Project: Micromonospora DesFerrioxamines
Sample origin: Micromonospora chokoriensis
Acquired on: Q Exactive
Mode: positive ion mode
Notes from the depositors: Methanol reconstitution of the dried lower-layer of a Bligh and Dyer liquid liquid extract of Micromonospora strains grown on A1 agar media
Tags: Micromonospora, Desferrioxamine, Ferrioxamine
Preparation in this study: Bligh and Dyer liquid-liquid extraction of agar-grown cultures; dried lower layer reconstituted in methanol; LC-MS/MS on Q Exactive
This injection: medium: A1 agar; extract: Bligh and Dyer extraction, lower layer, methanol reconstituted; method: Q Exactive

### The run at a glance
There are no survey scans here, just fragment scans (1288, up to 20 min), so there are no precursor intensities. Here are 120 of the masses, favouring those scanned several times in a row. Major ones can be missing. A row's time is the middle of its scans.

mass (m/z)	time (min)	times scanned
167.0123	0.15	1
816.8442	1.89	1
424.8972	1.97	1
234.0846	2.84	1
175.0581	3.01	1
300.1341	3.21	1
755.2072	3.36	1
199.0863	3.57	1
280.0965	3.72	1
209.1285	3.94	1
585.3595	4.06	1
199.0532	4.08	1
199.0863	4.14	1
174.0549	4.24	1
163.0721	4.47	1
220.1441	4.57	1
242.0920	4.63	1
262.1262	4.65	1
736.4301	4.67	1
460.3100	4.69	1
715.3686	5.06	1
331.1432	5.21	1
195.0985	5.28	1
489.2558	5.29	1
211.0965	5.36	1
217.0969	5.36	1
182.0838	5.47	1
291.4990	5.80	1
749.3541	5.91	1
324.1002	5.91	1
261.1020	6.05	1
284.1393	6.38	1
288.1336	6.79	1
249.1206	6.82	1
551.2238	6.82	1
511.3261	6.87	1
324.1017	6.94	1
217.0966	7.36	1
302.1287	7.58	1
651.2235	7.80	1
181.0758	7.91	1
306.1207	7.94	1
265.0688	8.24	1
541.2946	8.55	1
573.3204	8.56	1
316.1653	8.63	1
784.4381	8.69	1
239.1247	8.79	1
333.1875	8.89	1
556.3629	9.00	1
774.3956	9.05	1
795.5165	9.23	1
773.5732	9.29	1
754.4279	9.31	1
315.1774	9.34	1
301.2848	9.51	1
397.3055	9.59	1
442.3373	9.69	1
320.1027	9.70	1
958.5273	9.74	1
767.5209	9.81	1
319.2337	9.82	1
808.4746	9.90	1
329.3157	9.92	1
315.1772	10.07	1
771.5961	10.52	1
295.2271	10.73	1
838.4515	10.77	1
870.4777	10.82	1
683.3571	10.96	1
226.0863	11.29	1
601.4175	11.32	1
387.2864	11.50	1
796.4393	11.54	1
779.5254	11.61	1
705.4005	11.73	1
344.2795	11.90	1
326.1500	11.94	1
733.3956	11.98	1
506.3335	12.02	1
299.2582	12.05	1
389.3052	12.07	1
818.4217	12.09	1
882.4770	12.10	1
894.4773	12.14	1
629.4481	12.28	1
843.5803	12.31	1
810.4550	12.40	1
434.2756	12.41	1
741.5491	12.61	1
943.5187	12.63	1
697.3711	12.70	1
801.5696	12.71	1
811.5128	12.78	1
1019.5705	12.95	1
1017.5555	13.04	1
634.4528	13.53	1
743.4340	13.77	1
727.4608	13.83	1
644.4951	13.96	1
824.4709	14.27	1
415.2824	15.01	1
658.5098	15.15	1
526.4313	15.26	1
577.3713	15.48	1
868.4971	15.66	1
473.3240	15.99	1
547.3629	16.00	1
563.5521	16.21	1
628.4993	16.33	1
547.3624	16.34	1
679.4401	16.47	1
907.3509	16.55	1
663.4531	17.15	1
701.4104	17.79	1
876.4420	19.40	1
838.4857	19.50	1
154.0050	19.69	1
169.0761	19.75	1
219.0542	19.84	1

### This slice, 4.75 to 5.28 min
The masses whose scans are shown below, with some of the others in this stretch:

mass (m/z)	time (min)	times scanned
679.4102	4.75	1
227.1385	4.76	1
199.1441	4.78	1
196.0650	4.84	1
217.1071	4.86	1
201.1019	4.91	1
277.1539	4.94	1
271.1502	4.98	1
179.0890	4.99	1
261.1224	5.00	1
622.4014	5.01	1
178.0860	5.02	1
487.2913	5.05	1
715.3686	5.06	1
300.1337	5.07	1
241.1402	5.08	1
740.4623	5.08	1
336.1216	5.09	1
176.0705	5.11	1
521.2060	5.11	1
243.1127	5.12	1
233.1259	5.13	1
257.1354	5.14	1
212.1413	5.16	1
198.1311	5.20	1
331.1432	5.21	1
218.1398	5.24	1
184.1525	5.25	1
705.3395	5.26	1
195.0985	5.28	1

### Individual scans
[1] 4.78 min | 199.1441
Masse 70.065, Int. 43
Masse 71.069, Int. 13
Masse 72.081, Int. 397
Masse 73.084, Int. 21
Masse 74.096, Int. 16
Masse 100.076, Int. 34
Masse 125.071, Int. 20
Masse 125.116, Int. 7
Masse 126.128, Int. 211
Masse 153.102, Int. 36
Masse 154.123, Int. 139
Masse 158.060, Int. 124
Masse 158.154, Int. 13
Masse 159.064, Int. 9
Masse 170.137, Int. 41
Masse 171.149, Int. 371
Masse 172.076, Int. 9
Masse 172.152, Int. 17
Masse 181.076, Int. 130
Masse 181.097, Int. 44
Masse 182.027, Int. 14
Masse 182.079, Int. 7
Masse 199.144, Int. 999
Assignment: Neutral losses: CO to 171.149, CH3NO to 154.123. Ion C10H19N2O2+, likely [M+H]+ of C10H18N2O2; structure open.
Ranked candidates for C10H18N2O2 [M+H]+: 3,6-Diisopropylpiperazine-2,5-dione, CC(C)C1NC(=O)C(C(C)C)NC1=O: 0.31 | none of these: 0.69

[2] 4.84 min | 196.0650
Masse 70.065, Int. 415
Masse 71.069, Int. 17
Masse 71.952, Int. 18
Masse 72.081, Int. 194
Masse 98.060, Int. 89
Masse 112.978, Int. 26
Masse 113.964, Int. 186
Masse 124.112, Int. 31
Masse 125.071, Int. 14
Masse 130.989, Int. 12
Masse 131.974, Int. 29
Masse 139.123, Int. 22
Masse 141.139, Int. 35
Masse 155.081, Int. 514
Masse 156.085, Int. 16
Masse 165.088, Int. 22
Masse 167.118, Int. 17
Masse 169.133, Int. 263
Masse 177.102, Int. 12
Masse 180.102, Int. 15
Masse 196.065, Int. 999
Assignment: Fragments with one fitting formula: 72.081 C4H10N+, 70.065 C4H8N+. No formula scored well. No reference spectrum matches.

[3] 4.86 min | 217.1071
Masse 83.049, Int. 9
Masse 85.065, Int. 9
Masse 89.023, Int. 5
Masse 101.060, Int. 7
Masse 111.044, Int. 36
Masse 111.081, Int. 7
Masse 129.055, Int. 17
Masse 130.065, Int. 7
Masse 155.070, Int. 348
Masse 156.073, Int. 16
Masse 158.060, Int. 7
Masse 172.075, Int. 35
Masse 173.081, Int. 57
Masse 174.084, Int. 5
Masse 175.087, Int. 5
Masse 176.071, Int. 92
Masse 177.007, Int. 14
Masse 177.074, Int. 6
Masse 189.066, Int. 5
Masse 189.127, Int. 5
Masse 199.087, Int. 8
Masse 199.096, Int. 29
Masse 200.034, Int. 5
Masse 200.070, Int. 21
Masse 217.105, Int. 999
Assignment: Fragments with one fitting formula: 111.044 C6H7O2+. Formula candidates: C10H17O5+ 0.82. If right, neutral C10H16O5, [M+H]+. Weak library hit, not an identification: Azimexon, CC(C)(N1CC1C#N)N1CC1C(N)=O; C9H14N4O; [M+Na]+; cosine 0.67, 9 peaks.

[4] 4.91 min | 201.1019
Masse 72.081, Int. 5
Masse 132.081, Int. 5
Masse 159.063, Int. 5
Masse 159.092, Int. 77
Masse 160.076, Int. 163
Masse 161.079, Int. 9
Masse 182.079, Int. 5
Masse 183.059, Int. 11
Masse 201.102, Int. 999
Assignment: Composition C12H13N2O+; not identified further.

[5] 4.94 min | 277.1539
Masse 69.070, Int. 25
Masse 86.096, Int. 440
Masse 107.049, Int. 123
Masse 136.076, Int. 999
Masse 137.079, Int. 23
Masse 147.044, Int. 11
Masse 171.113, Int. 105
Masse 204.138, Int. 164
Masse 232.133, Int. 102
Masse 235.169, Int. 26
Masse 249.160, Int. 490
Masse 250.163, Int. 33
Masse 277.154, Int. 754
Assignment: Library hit: Cyclo(Tyr-Leu); C15H20N2O3; [M+H]+; CC(C)CC1NC(=O)C(Cc2ccc(O)cc2)NC1=O. Isomers are not excluded.

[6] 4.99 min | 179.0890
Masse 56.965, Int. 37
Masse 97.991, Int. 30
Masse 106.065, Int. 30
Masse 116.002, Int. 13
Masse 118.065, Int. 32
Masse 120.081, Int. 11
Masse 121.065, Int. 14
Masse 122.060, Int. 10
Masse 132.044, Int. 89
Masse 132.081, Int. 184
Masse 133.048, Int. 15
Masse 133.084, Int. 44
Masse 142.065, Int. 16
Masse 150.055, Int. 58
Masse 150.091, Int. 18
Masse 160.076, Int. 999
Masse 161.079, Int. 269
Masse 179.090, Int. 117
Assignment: Ion C10H12NO2+, likely [M+H]+ of C10H11NO2; structure open. What was isolated is the M+1 isotope of that ion.

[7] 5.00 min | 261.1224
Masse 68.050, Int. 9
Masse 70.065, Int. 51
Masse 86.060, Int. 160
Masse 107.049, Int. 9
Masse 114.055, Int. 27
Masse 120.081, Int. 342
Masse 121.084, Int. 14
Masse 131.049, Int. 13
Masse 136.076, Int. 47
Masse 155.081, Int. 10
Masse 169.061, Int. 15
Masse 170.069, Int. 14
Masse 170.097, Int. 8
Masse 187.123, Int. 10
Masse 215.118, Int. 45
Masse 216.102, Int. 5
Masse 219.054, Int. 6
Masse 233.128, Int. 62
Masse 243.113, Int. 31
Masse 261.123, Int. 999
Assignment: Ion C14H17N2O3+, likely [M+H]+ of C14H16N2O3; structure open.
Ranked candidates for C14H16N2O3 [M+H]+: cyclo(-L-Phe-D-6-Hyp), O=C1C(Cc2ccccc2)N=C(O)C2(O)CCCN12: 0.18 | cyclo(Phe-4-Hyp), O=C1C(Cc2ccccc2)N=C(O)C2CC(O)CN12: 0.13 | cyclo(tyrosyl-prolyl), O=C1NC(Cc2ccc(O)cc2)C(=O)N2CCCC12: 0.13 | O=C1NC(Cc2ccccc2)C(=O)N2CCC(O)C12: 0.05 | 3S-hydroxylcyclo(S-Pro-S-Phe), O=C1NC(Cc2ccccc2)C(=O)N2C(O)CCC12: 0.04 | none of these: 0.47

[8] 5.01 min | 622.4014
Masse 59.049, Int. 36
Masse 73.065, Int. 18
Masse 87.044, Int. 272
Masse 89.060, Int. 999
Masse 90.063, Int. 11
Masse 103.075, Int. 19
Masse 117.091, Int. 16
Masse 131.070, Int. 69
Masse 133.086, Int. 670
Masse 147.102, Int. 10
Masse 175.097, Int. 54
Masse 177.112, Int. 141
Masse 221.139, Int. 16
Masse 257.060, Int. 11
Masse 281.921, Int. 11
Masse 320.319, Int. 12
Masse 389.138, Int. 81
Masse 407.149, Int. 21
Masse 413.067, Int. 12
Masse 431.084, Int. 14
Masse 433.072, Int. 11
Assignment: Ion C27H60NO14+, likely [M+NH4]+ of C27H56O14; structure open.

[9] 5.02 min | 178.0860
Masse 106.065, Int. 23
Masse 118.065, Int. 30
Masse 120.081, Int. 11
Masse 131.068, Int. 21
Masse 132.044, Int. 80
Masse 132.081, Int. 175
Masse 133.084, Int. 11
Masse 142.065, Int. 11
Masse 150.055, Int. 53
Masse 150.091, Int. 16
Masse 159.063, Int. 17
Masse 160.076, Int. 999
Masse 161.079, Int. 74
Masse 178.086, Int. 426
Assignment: Ion C10H12NO2+, likely [M+H]+ of C10H11NO2; structure open.
Ranked candidates for C10H11NO2 [M+H]+: 3-(2-hydroxyethyl)-1,3-dihydroindol-2-one, O=C1Nc2ccccc2C1CCO: 0.09 | 3-hydroxy-1,3,4,5-tetrahydro-1-benzazepin-2-one, O=C1Nc2ccccc2CCC1O: 0.08 | 3a-Hydroxyfuroindoline, OC12CCOC1Nc1ccccc12: 0.04 | CC1c2ccccc2NC(=O)C1O (in silico): 0.03 | none of these: 0.76

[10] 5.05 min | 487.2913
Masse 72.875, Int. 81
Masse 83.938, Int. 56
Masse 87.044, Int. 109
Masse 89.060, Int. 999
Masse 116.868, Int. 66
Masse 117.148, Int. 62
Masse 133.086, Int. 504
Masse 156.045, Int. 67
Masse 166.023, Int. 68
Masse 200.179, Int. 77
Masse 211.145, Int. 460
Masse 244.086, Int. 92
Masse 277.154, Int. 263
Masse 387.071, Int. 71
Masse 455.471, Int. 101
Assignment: Fragments with one fitting formula: 133.086 C6H13O3+, 89.060 C4H9O2+, 87.044 C4H7O2+. No formula scored well. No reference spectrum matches.

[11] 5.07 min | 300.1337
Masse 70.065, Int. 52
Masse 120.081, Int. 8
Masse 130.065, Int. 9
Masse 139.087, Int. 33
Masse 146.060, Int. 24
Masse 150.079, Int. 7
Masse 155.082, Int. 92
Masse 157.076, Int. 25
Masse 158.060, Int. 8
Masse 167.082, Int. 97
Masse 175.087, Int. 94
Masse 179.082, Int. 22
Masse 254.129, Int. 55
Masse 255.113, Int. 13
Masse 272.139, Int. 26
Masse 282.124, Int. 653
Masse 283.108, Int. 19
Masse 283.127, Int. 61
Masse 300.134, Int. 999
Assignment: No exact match. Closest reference: a known compound, CC(C)CC1NC(=O)C2CC3(O)c4ccccc4NC3N2C1=O ([M+H]+ 316.1656), shifted by -16.0313 (-CH4). Formula C16H17N3O3, [M+H]+. Treat the relationship as a lead only.

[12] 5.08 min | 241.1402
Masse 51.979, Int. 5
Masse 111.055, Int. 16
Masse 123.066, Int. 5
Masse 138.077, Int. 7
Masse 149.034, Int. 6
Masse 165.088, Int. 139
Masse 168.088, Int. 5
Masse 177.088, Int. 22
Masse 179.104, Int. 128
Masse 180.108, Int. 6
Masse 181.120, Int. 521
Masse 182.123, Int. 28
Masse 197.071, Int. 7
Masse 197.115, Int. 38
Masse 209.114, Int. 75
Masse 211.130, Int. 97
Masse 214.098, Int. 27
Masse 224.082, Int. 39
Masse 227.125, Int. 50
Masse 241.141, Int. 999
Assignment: Neutral losses: CH2O to 211.130, CH4O to 209.114, C2H4O2 to 181.120. No formula scored well. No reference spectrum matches.

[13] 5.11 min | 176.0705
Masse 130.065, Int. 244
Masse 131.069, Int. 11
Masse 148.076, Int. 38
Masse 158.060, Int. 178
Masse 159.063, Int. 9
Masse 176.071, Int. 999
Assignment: Ion C10H10NO2+, likely [M+H]+ of C10H9NO2; structure open.

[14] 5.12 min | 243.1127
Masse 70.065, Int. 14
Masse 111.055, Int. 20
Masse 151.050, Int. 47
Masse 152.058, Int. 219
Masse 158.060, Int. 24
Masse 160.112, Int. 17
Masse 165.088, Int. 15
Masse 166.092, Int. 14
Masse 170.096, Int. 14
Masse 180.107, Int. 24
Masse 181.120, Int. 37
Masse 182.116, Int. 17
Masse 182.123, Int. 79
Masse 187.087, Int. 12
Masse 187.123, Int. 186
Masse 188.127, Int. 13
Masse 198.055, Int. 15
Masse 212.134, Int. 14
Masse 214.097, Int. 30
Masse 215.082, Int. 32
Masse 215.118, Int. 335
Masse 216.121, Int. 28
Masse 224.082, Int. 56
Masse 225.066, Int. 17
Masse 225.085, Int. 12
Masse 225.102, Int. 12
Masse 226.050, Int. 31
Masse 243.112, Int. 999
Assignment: Neutral losses: CO to 215.118. Ion C14H15N2O2+, likely [M+H]+ of C14H14N2O2; structure open.

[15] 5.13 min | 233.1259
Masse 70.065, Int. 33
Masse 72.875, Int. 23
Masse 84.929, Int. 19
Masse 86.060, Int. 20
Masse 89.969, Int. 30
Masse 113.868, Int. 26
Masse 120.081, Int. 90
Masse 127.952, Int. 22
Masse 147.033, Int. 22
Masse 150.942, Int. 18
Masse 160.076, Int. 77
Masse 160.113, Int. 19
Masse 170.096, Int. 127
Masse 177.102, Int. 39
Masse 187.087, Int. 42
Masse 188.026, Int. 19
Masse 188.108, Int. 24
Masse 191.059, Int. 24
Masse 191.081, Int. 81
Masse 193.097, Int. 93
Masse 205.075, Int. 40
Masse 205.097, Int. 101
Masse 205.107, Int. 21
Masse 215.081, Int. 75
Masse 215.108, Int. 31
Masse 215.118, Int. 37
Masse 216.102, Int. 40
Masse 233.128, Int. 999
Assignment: Fragments with one fitting formula: 120.081 C8H10N+, 86.060 C4H8NO+, 70.065 C4H8N+. No formula scored well. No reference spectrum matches.

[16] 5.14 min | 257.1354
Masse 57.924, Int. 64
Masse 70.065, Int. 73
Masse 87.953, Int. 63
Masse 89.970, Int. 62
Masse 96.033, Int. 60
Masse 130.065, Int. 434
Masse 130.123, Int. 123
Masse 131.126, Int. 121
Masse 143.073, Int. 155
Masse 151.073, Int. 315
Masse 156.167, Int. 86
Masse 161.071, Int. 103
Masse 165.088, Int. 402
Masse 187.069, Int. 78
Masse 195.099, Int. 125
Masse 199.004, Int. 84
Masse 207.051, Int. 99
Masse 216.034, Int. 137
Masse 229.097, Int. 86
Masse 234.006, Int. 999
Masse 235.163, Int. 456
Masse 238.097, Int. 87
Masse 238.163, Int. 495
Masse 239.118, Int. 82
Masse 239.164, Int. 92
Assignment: Fragments with one fitting formula: 130.065 C9H8N+, 70.065 C4H8N+. No formula scored well. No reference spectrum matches.

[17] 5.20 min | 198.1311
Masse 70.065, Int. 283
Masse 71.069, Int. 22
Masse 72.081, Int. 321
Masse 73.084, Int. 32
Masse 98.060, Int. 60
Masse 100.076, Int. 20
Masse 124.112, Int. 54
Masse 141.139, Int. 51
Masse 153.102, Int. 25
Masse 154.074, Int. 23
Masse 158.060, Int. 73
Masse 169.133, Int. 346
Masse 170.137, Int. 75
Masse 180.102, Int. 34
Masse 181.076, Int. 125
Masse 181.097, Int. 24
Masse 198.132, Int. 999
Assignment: Fragments with one fitting formula: 124.112 C8H14N+, 72.081 C4H10N+, 70.065 C4H8N+. No formula scored well. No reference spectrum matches.

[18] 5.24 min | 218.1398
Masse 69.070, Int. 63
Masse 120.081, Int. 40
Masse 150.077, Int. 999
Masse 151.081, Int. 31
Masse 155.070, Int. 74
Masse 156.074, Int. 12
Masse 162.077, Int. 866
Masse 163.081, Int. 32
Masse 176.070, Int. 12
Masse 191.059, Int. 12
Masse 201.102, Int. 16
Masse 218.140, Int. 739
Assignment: Ion C11H16N5+, likely [M+H]+ of C11H15N5; structure open.
Ranked candidates for C11H15N5 [M+H]+: 9-methyl-N-(3-methylbut-2-enyl)purin-6-amine, CC(C)=CCNc1ncnc2c1ncn2C: 0.38 | CC(C)=CCNc1ncnc2c1cnn2C: 0.17 | N-methyl-N-(3-methylbut-2-enyl)-7H-purin-6-amine, CC(C)=CCN(C)c1ncnc2nc[nH]c12: 0.04 | 7-methyl-N-(3-methylbut-2-enyl)purin-6-amine, CC(C)=CCNc1ncnc2ncn(C)c12: 0.03 | none of these: 0.38

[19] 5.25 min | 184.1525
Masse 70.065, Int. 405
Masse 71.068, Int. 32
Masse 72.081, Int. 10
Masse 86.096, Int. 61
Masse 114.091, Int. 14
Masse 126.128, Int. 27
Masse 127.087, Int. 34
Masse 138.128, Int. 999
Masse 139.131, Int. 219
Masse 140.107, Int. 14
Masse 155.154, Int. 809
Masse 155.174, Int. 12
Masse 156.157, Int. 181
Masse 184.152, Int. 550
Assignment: Ion formula probably C10H19N2O+. What was isolated is the M+1 isotope of that ion.

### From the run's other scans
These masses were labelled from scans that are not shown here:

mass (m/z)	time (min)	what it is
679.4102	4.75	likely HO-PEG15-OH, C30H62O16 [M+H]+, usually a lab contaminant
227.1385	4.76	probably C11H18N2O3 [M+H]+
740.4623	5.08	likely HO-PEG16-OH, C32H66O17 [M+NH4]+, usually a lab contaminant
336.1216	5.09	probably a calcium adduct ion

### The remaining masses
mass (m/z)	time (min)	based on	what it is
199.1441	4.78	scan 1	probably C10H18N2O2 [M+H]+
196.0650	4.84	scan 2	unknown
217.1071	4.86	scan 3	unknown
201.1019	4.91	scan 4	C12H13N2O+
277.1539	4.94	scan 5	putatively Cyclo(Tyr-Leu) or an isomer, C15H20N2O3 [M+H]+
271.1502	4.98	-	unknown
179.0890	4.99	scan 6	perhaps an isotope peak of C10H12NO2+
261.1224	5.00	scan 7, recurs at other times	probably C14H16N2O3 [M+H]+ (perhaps background, or a peak's tail)
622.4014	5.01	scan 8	probably C27H56O14 [M+NH4]+, in a PEG-type series, so probably a contaminant
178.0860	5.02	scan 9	probably C10H11NO2 [M+H]+
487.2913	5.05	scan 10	unknown
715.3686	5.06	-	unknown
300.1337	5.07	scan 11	probably C16H17N3O3 [M+H]+
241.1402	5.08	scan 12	unknown
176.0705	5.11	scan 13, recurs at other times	probably C10H9NO2 [M+H]+ (perhaps background, or a peak's tail)
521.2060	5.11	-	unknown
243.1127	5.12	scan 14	probably C14H14N2O2 [M+H]+
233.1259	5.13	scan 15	unknown
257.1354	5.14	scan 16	unknown
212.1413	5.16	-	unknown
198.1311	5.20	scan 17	unknown
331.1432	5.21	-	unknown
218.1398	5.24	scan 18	probably C11H15N5 [M+H]+
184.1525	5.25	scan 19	perhaps an isotope peak of C10H19N2O+
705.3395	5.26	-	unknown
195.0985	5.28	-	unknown